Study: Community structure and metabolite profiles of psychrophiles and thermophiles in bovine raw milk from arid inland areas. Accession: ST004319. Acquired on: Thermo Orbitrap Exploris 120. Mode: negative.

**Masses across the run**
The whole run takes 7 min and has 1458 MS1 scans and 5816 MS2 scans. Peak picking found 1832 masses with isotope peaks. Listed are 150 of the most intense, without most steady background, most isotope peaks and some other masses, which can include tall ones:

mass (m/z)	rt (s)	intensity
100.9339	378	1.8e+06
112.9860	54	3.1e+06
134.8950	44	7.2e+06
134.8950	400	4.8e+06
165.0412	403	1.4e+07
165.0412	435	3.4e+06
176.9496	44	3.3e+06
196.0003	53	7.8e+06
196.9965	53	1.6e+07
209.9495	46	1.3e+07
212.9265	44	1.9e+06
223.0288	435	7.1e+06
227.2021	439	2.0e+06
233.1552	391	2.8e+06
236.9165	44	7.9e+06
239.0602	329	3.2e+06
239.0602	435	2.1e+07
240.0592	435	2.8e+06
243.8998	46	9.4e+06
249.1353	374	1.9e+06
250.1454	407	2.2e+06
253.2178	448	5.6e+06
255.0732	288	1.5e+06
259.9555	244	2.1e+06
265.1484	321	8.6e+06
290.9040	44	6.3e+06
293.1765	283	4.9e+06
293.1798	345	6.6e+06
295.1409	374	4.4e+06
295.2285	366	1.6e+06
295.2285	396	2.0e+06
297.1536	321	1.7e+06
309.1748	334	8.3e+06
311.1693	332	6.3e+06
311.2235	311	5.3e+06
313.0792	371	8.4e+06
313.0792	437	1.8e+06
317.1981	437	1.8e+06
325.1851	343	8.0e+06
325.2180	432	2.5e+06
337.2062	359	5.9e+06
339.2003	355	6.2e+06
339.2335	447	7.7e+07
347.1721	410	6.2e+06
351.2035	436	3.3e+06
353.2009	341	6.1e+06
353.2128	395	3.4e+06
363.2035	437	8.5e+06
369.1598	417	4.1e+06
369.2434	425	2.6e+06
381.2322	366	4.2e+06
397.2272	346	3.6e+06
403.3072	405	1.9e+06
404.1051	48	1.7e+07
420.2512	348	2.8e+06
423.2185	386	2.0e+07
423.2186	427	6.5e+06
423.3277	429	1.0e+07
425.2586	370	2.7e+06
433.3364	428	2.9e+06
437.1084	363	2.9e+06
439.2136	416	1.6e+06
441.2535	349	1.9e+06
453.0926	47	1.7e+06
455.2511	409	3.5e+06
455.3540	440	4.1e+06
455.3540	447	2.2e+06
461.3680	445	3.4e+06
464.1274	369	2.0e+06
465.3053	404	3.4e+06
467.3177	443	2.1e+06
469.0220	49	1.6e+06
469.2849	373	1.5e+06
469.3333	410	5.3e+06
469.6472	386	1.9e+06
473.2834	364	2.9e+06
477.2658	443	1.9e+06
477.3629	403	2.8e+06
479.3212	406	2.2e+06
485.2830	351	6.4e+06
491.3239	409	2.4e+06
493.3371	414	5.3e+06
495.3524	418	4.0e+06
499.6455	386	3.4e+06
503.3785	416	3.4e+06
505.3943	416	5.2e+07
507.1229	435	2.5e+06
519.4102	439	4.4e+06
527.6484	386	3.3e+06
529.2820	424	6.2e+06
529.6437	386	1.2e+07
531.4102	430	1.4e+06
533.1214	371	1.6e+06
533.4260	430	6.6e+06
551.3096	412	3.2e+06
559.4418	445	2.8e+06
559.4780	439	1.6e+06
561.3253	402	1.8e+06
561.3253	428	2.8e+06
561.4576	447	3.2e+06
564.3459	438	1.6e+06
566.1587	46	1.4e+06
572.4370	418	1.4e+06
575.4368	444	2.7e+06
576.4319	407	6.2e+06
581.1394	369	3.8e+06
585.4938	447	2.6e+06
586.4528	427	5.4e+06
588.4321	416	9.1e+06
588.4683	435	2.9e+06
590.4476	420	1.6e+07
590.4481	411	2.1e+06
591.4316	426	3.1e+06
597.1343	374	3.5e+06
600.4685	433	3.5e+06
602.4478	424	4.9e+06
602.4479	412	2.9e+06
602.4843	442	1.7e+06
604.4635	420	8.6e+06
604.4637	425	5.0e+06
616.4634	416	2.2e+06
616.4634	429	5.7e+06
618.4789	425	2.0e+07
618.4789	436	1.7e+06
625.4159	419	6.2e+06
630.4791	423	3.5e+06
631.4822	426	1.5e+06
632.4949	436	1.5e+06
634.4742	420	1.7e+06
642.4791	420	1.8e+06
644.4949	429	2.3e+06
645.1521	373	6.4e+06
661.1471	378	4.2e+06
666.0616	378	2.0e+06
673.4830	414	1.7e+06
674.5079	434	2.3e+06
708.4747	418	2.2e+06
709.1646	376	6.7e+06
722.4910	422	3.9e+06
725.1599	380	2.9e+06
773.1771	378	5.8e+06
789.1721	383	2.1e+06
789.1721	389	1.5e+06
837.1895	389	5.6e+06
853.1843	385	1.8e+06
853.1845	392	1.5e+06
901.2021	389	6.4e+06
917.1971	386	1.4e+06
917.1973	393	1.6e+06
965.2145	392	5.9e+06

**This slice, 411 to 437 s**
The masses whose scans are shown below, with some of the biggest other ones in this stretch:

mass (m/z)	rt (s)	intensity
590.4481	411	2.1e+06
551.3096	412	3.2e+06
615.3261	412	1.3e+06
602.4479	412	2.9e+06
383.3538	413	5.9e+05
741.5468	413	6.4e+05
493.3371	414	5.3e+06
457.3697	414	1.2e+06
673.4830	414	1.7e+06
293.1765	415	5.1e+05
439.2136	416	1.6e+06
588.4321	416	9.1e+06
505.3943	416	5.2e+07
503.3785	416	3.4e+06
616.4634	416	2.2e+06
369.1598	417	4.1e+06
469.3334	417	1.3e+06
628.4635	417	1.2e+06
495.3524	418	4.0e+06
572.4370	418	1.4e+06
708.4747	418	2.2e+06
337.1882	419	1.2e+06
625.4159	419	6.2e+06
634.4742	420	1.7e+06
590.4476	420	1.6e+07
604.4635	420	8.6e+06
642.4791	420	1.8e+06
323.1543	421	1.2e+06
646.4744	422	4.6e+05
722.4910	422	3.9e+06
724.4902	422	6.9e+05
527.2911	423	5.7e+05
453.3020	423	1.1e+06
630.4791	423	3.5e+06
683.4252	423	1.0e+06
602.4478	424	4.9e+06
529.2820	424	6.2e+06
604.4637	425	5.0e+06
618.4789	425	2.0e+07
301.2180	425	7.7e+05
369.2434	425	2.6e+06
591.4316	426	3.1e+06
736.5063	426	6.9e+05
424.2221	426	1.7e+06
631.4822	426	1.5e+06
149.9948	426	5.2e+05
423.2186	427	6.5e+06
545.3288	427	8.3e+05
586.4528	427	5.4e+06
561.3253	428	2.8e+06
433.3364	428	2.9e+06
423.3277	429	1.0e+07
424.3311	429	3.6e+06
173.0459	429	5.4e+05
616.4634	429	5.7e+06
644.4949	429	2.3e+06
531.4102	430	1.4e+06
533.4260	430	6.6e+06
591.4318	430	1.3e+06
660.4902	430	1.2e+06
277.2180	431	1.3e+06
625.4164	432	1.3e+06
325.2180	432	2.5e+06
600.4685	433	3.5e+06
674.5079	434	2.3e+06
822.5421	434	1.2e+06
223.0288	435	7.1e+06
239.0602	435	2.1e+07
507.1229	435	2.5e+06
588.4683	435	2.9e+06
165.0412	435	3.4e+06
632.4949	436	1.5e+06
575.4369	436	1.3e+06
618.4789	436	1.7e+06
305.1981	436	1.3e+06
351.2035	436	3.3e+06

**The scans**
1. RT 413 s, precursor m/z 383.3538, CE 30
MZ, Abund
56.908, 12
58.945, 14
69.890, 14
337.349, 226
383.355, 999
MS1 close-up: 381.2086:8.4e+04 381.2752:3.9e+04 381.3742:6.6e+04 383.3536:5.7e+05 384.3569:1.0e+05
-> The ion is C24H47O3-. (p = 0.99). Class: Fatty Acyls.
Fragment ions:
m/z 337.349 C23H45O- (loss of CH2O2)
m/z 383.355 C24H47O3- precursor

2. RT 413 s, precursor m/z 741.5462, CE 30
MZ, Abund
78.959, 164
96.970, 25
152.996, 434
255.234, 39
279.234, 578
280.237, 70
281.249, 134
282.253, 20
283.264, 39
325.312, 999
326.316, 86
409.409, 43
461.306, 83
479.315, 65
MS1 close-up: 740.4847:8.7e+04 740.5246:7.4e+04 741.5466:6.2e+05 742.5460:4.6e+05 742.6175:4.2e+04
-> [M-H]- of PA 18:2_21:0, C42H79O8P (rule-based lipid annotation).
Fragment ions:
m/z 78.959 O3P-
m/z 152.996 C3H6O5P-
m/z 279.234 C18H31O2-
m/z 281.249 C18H33O2-
m/z 325.312 C21H41O2-
m/z 461.306 C24H46O6P-
m/z 479.315 C24H48O7P-

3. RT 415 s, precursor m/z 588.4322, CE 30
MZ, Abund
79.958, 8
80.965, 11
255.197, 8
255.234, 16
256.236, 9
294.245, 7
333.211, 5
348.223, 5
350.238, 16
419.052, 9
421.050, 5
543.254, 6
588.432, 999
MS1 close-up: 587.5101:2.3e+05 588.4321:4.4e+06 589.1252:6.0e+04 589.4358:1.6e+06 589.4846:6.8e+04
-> Ion C32H62NO6S-, likely [M-H]- of C32H63NO6S; structure open. (p = 0.98).
Fragment ions:
m/z 80.965 HO3S-
m/z 255.197 C15H27O3-
m/z 255.234 C16H31O2-
m/z 294.245 C18H32NO2-
m/z 333.211 C17H33O4S-
m/z 348.223 C17H34NO4S-
m/z 350.238 C17H36NO4S-
m/z 588.432 C32H62NO6S- precursor
Candidates for C32H63NO6S [M-H]-, with the chance of each:
CC(C)CCCCCCCCCCCC(O)C(CS(=O)(=O)O)NC(=O)C(=O)CCCCCCCCCCC(C)C (29%)
CCCCCC=CCCCCCCC(O)C(=O)NC(CS(=O)(=O)O)C(O)CCCCCCCCCCCCCC (17%)
not listed (54%)

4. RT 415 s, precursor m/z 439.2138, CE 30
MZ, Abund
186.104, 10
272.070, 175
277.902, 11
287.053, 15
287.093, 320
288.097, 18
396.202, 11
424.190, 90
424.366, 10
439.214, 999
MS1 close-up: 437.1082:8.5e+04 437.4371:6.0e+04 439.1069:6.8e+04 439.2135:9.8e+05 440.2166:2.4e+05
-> Ion C26H31O6-, likely [M-H]- of C26H32O6; structure open. (p = 0.99).
Fragment ions:
m/z 272.070 C15H12O5-•
m/z 287.093 C16H15O5- (loss of C10H16O)
m/z 424.190 C25H28O6-•
m/z 439.214 C26H31O6- precursor

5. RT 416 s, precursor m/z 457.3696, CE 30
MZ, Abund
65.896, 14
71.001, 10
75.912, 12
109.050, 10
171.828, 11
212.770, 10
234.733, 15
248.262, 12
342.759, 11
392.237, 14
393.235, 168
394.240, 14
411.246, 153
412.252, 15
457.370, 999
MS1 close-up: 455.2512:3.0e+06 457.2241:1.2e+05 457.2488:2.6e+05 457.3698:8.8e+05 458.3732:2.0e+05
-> Best ion formula, uncertain: C30H49O3-.

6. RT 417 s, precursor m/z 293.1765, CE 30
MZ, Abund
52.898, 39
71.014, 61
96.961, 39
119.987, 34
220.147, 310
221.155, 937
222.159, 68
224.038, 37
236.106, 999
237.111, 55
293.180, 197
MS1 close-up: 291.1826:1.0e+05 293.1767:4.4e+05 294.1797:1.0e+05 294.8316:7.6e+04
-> The ion is C17H25O4-. (p = 1.00).
Fragment ions:
m/z 71.014 C3H3O2-
m/z 220.147 C14H20O2-•
m/z 221.155 C14H21O2- (loss of C3H4O2)
m/z 236.106 C13H16O4-•
m/z 293.180 C17H25O4- precursor

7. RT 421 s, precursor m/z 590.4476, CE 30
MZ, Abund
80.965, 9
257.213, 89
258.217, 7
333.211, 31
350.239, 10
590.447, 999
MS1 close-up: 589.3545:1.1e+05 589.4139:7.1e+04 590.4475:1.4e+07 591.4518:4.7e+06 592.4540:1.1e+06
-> The ion is C32H64NO6S-. (p = 0.97). Class: Fatty Acyls.
Fragment ions:
m/z 80.965 HO3S-
m/z 257.213 C15H29O3-
m/z 333.211 C17H33O4S-
m/z 350.239 C17H36NO4S-
m/z 590.447 C32H64NO6S- precursor

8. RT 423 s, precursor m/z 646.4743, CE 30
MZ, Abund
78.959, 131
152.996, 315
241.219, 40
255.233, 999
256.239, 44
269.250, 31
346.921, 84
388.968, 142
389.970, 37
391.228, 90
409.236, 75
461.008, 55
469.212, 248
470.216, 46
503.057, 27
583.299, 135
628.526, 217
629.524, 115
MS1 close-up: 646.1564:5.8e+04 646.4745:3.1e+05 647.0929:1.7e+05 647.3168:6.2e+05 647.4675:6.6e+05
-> Best ion formula, uncertain: C35H68NO7S-. Another ion of the same compound would help confirm this.

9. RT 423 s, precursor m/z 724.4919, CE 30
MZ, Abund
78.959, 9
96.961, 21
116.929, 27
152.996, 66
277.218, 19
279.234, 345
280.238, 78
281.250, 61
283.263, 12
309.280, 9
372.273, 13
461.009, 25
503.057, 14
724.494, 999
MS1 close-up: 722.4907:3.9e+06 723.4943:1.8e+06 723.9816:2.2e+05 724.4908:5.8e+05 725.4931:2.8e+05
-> Ion C40H71NO8P-, likely [M-H]- of C40H72NO8P; structure open. (p = 1.00). Class: Glycerophospholipids.
Fragment ions:
m/z 152.996 C3H6O5P-
m/z 277.218 C18H29O2-
m/z 279.234 C18H31O2-
m/z 281.250 C18H33O2-
m/z 724.494 C40H71NO8P- precursor

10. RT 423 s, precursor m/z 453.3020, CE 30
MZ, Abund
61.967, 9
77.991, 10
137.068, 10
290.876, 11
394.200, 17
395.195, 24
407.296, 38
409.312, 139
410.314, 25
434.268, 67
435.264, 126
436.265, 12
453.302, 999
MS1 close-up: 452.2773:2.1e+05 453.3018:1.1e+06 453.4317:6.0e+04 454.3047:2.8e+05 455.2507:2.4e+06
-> The ion is C29H41O4-.

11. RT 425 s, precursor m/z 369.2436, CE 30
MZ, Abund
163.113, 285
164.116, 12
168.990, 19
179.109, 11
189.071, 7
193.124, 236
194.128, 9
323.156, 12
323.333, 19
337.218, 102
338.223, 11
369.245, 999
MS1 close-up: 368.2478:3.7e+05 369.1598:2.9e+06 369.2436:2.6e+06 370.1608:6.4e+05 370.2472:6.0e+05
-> Ion C24H33O3-, likely [M-H]- of C24H34O3; structure open. (p = 0.99). Class: Benzene and substituted derivatives.
Fragment ions:
m/z 163.113 C11H15O-
m/z 193.124 C12H17O2- (loss of C12H16O)
m/z 337.218 C23H29O2- (loss of CH4O)
m/z 369.245 C24H33O3- precursor

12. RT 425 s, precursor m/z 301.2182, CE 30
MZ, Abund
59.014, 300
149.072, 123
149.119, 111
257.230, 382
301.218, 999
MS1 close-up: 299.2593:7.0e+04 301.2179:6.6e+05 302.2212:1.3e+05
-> The ion is C20H29O2-. A better scan would help confirm this.

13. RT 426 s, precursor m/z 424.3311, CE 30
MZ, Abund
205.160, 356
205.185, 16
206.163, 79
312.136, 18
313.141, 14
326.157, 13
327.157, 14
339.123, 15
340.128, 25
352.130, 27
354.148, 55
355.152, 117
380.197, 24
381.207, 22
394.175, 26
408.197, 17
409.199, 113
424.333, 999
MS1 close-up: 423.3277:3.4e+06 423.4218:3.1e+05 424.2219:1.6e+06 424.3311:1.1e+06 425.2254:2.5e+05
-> The ion is C29H43O2-. The selected precursor is its M+1 isotope peak. The spectrum may be mixed.

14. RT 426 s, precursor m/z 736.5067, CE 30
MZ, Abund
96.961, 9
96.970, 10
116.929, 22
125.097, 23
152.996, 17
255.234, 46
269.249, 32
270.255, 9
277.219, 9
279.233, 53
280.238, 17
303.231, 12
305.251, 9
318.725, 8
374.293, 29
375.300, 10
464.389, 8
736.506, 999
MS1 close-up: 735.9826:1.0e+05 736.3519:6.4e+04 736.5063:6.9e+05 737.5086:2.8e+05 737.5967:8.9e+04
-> Unassigned.

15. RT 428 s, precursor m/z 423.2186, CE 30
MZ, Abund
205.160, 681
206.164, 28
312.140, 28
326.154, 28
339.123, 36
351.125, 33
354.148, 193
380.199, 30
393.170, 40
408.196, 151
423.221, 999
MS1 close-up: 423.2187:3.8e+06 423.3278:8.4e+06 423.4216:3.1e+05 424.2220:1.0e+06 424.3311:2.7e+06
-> Ion C26H31O5-, likely [M-H]- of C26H32O5; structure open. (p = 0.96).
Fragment ions:
m/z 205.160 C14H21O-
m/z 339.123 C20H19O5- (loss of C6H12)
m/z 351.125 C21H19O5- (loss of C5H12)
m/z 354.148 C21H22O5-•
m/z 408.196 C25H28O5-•
m/z 423.221 C26H31O5- precursor

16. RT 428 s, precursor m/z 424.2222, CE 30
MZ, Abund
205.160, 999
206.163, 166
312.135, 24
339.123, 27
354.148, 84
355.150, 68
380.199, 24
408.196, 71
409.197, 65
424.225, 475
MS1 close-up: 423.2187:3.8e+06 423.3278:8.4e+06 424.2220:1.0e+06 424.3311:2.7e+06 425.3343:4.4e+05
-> Ion C26H31O5-, likely [M-H]- of C26H32O5; structure open. The selected precursor is its M+1 isotope peak. (p = 0.89) The spectrum may be mixed.

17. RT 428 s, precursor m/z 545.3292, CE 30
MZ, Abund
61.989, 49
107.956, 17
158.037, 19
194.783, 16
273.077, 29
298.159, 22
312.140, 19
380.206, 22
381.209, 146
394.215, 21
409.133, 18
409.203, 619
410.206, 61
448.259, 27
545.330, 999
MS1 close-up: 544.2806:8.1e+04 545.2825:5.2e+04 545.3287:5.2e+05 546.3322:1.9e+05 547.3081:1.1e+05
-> No annotation.

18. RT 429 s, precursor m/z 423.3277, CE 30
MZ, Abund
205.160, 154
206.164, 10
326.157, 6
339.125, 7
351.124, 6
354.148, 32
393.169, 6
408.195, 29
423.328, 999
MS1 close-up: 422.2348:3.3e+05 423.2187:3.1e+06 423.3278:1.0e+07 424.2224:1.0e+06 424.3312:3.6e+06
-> Ion C29H43O2-, likely [M-H]- of C29H44O2; structure open. (p = 0.90). Class: Benzene and substituted derivatives. A better scan would help confirm this.
Fragment ions:
m/z 205.160 C14H21O-
m/z 423.328 C29H43O2- precursor
Candidates for C29H44O2 [M-H]-, with the chance of each:
Antioxidant 702, CC(C)(C)c1cc(Cc2cc(C(C)(C)C)c(O)c(C(C)(C)C)c2)cc(C(C)(C)C)c1O (9%)
CC(C)(C)c1cc(Cc2cc(C(C)(C)C)cc(C(C)(C)C)c2O)c(O)c(C(C)(C)C)c1 (6%)
not listed (85%)

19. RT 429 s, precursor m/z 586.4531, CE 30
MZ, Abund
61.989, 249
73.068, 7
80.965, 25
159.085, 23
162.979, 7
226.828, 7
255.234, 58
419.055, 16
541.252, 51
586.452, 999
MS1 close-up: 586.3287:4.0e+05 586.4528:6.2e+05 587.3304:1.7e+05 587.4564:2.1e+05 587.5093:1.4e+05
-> Best ion formula, uncertain: C33H64NO5S-. (p = 0.86). Class: Fatty Acyls.
Fragment ions:
m/z 80.965 HO3S-
m/z 159.085 C8H15OS-
m/z 255.234 C16H31O2-
m/z 586.452 C33H64NO5S- precursor

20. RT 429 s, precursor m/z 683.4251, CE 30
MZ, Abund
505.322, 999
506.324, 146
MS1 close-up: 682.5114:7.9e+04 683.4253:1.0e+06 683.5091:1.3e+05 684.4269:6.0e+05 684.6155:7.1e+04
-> Tentative formulas, best first: C34H59N4O10-, score 0.08.

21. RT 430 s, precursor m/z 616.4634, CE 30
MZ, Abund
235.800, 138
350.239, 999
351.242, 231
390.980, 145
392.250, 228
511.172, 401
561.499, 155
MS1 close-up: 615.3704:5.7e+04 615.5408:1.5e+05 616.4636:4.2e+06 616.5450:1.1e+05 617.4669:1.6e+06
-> Ion C34H66NO6S-, likely [M-H]- of C34H67NO6S; structure open. (p = 0.91). Class: Fatty Acyls.
Fragment ions:
m/z 350.239 C17H36NO4S-
m/z 392.250 C19H38NO5S-

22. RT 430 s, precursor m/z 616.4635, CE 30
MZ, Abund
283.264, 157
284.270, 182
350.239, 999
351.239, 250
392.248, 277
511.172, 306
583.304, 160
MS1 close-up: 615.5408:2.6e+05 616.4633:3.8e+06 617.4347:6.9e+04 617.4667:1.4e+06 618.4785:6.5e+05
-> Best ion formula, uncertain: C34H66NO6S-. (p = 0.68).
Fragment ions:
m/z 350.239 C17H36NO4S-
m/z 392.248 C19H38NO5S-
Candidates for C34H67NO6S [M-H]-, with the chance of each:
CC(C)CCCCCCCC=CCCC(O)CC(=O)NC(CS(=O)(=O)O)C(O)CCCCCCCCCCCC(C)C (12%)
not listed (88%)

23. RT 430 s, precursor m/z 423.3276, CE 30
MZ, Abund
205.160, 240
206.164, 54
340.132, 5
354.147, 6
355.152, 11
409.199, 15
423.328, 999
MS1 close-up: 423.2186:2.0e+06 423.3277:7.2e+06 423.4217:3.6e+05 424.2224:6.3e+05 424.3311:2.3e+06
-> Ion C29H43O2-, likely [M-H]- of C29H44O2; structure open. (p = 0.99). Class: Benzene and substituted derivatives.
Fragment ions:
m/z 205.160 C14H21O-
m/z 423.328 C29H43O2- precursor
Candidates for C29H44O2 [M-H]-, with the chance of each:
CC(C)(C)c1cc(Cc2cc(C(C)(C)C)cc(C(C)(C)C)c2O)c(O)c(C(C)(C)C)c1 (20%)
Antioxidant 702, CC(C)(C)c1cc(Cc2cc(C(C)(C)C)c(O)c(C(C)(C)C)c2)cc(C(C)(C)C)c1O (8%)
CC(C)(C)CC(C)(C)c1ccc(O)c(Cc2cc(C(C)(C)CC(C)(C)C)ccc2O)c1 (7%)
CC(C)(C)c1cc(O)c(Cc2c(O)cc(C(C)(C)C)cc2C(C)(C)C)c(C(C)(C)C)c1 (5%)
not listed (60%)

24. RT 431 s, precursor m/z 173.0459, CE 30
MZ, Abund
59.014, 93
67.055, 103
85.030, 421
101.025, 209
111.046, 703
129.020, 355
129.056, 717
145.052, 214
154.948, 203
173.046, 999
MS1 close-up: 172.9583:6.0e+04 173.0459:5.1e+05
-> Ion C7H9O5-, likely [M-H]- of C7H10O5; structure open. (p = 0.99).
Fragment ions:
m/z 59.014 C2H3O2- (loss of C5H6O3)
m/z 67.055 C5H7- (loss of C2H2O5)
m/z 85.030 C4H5O2- (loss of C3H4O3)
m/z 101.025 C4H5O3- (loss of C3H4O2)
m/z 111.046 C6H7O2- (loss of CH2O3)
m/z 129.020 C5H5O4- (loss of C2H4O)
m/z 129.056 C6H9O3- (loss of CO2)
m/z 145.052 C6H9O4- (loss of CO)
m/z 173.046 C7H9O5- precursor
Candidates for C7H10O5 [M-H]-, with the chance of each:
2-Oxoheptanedioic acid, O=C(O)CCCCC(=O)C(=O)O (30%)
C=C(C(=O)O)C(O)CCC(=O)O (in silico) (5%)
2-(2-oxoethyl)pentanedioic acid, O=CCC(CCC(=O)O)C(=O)O (4%)
O=C(O)CCC1OC(=O)CC1O (in silico) (3%)
not listed (58%)

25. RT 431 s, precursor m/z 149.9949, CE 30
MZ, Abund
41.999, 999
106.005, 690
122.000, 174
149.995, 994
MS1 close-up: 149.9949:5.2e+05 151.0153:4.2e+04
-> Ion C5N3O3-, likely [M-H]- of C5HN3O3; structure open.

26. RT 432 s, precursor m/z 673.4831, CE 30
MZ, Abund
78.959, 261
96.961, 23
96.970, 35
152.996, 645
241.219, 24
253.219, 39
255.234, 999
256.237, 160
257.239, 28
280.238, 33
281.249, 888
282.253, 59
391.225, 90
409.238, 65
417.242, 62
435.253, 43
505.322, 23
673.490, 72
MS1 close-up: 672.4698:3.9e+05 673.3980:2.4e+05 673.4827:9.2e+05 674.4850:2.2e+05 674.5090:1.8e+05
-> PA 16:0_18:1, C37H71O8P, [M-H]-; phosphatidic acid by its class-specific fragments.
Fragment ions:
m/z 78.959 O3P-
m/z 152.996 C3H6O5P-
m/z 255.234 C16H31O2-
m/z 281.249 C18H33O2-
m/z 391.225 C19H36O6P-
m/z 409.238 C19H38O7P-
m/z 417.242 C21H38O6P-
m/z 435.253 C21H40O7P-
m/z 673.490 C37H70O8P- precursor

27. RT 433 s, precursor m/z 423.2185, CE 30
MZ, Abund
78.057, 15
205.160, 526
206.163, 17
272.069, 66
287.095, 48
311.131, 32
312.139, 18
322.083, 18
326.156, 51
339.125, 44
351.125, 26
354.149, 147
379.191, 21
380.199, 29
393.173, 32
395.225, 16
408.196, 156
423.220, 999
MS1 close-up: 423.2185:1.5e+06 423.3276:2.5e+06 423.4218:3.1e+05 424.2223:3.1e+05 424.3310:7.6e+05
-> Ion C26H31O5-, likely [M-H]- of C26H32O5; structure open. (p = 0.96).
Fragment ions:
m/z 205.160 C14H21O-
m/z 272.069 C15H12O5-•
m/z 287.095 C16H15O5- (loss of C10H16)
m/z 339.125 C20H19O5- (loss of C6H12)
m/z 351.125 C21H19O5- (loss of C5H12)
m/z 354.149 C21H22O5-•
m/z 379.191 C24H27O4- (loss of C2H4O)
m/z 393.173 C24H25O5- (loss of C2H6)
m/z 408.196 C25H28O5-•
m/z 423.220 C26H31O5- precursor

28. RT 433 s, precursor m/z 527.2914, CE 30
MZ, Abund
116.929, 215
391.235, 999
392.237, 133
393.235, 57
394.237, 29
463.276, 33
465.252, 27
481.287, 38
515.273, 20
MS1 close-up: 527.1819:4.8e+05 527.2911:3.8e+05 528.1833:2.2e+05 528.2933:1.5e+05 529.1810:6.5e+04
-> Tentative formulas, best first: C25H43N4O6S-, score 0.12. The spectrum may be mixed.

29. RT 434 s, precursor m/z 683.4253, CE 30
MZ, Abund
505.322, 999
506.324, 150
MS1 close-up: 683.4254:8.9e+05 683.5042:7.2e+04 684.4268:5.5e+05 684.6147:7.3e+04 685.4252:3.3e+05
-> Tentative formulas, best first: C34H59N4O10-, score 0.18.

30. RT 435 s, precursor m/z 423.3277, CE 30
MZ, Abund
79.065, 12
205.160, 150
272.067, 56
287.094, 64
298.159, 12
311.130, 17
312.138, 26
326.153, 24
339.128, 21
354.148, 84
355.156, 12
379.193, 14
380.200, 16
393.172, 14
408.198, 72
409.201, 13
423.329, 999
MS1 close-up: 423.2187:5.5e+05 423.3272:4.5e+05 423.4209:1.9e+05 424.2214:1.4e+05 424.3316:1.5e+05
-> Ion C29H43O2-, likely [M-H]- of C29H44O2; structure open. The spectrum may be mixed.

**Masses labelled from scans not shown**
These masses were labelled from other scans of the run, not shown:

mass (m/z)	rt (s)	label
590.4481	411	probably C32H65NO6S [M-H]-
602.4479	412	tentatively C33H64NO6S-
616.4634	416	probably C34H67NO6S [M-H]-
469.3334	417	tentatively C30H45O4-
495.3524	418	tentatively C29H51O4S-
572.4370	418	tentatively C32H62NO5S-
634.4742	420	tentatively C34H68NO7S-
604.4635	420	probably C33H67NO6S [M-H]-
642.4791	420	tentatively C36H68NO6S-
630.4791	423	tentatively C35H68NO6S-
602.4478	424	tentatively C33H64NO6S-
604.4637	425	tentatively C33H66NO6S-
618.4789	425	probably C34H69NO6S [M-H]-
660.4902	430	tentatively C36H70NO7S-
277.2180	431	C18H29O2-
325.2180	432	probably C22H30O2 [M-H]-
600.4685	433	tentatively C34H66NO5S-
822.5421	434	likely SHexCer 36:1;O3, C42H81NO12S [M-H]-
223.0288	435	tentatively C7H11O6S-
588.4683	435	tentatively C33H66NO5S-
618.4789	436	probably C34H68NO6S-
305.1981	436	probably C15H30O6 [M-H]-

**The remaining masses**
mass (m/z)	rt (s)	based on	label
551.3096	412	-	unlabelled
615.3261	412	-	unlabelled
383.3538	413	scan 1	C24H47O3-
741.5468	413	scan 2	PA 18:2_21:0, C42H79O8P [M-H]-
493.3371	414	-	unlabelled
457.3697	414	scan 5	tentatively C30H49O3-
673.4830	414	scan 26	PA 16:0_18:1, C37H71O8P [M-H]-
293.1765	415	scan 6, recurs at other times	C17H25O4- (perhaps background, or a peak's tail)
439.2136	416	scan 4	probably C26H32O6 [M-H]-
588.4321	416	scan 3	probably C32H63NO6S [M-H]-
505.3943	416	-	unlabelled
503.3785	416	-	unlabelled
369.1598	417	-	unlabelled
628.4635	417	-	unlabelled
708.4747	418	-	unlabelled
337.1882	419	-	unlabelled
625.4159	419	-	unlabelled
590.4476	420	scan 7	C32H64NO6S-
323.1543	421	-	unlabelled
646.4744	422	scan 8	tentatively C35H68NO7S-
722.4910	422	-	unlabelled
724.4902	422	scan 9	probably C40H72NO8P [M-H]-
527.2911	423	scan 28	unlabelled
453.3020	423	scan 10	probably C29H41O4-
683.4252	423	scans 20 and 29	unlabelled
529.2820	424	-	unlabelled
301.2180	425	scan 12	probably C20H29O2-
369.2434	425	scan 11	probably C24H34O3 [M-H]-
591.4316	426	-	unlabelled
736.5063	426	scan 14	unlabelled
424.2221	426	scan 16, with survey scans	probably an isotope peak of 423.2186
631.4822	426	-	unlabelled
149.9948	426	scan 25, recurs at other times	probably C5HN3O3 [M-H]- (perhaps background, or a peak's tail)
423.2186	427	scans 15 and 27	probably C26H32O5 [M-H]-
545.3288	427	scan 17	unlabelled
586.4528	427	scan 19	tentatively C33H64NO5S-
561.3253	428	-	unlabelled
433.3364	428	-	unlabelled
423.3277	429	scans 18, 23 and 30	probably C29H44O2 [M-H]-
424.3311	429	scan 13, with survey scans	probably an isotope peak of 423.3277
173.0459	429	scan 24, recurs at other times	probably C7H10O5 [M-H]- (perhaps background, or a peak's tail)
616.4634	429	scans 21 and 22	probably C34H67NO6S [M-H]-
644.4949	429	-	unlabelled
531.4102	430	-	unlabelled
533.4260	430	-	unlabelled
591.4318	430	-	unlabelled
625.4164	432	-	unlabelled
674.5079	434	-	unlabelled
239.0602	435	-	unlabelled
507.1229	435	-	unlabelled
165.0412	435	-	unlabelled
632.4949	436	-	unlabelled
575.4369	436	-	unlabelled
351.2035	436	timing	probably [M+HCOO]- of the molecule that gives 305.1981 (C15H30O6)

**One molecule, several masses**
- At 436 s, 2 masses probably come from one molecule, C15H30O6: 305.1981 [M-H]- and 351.2035 [M+HCOO]-.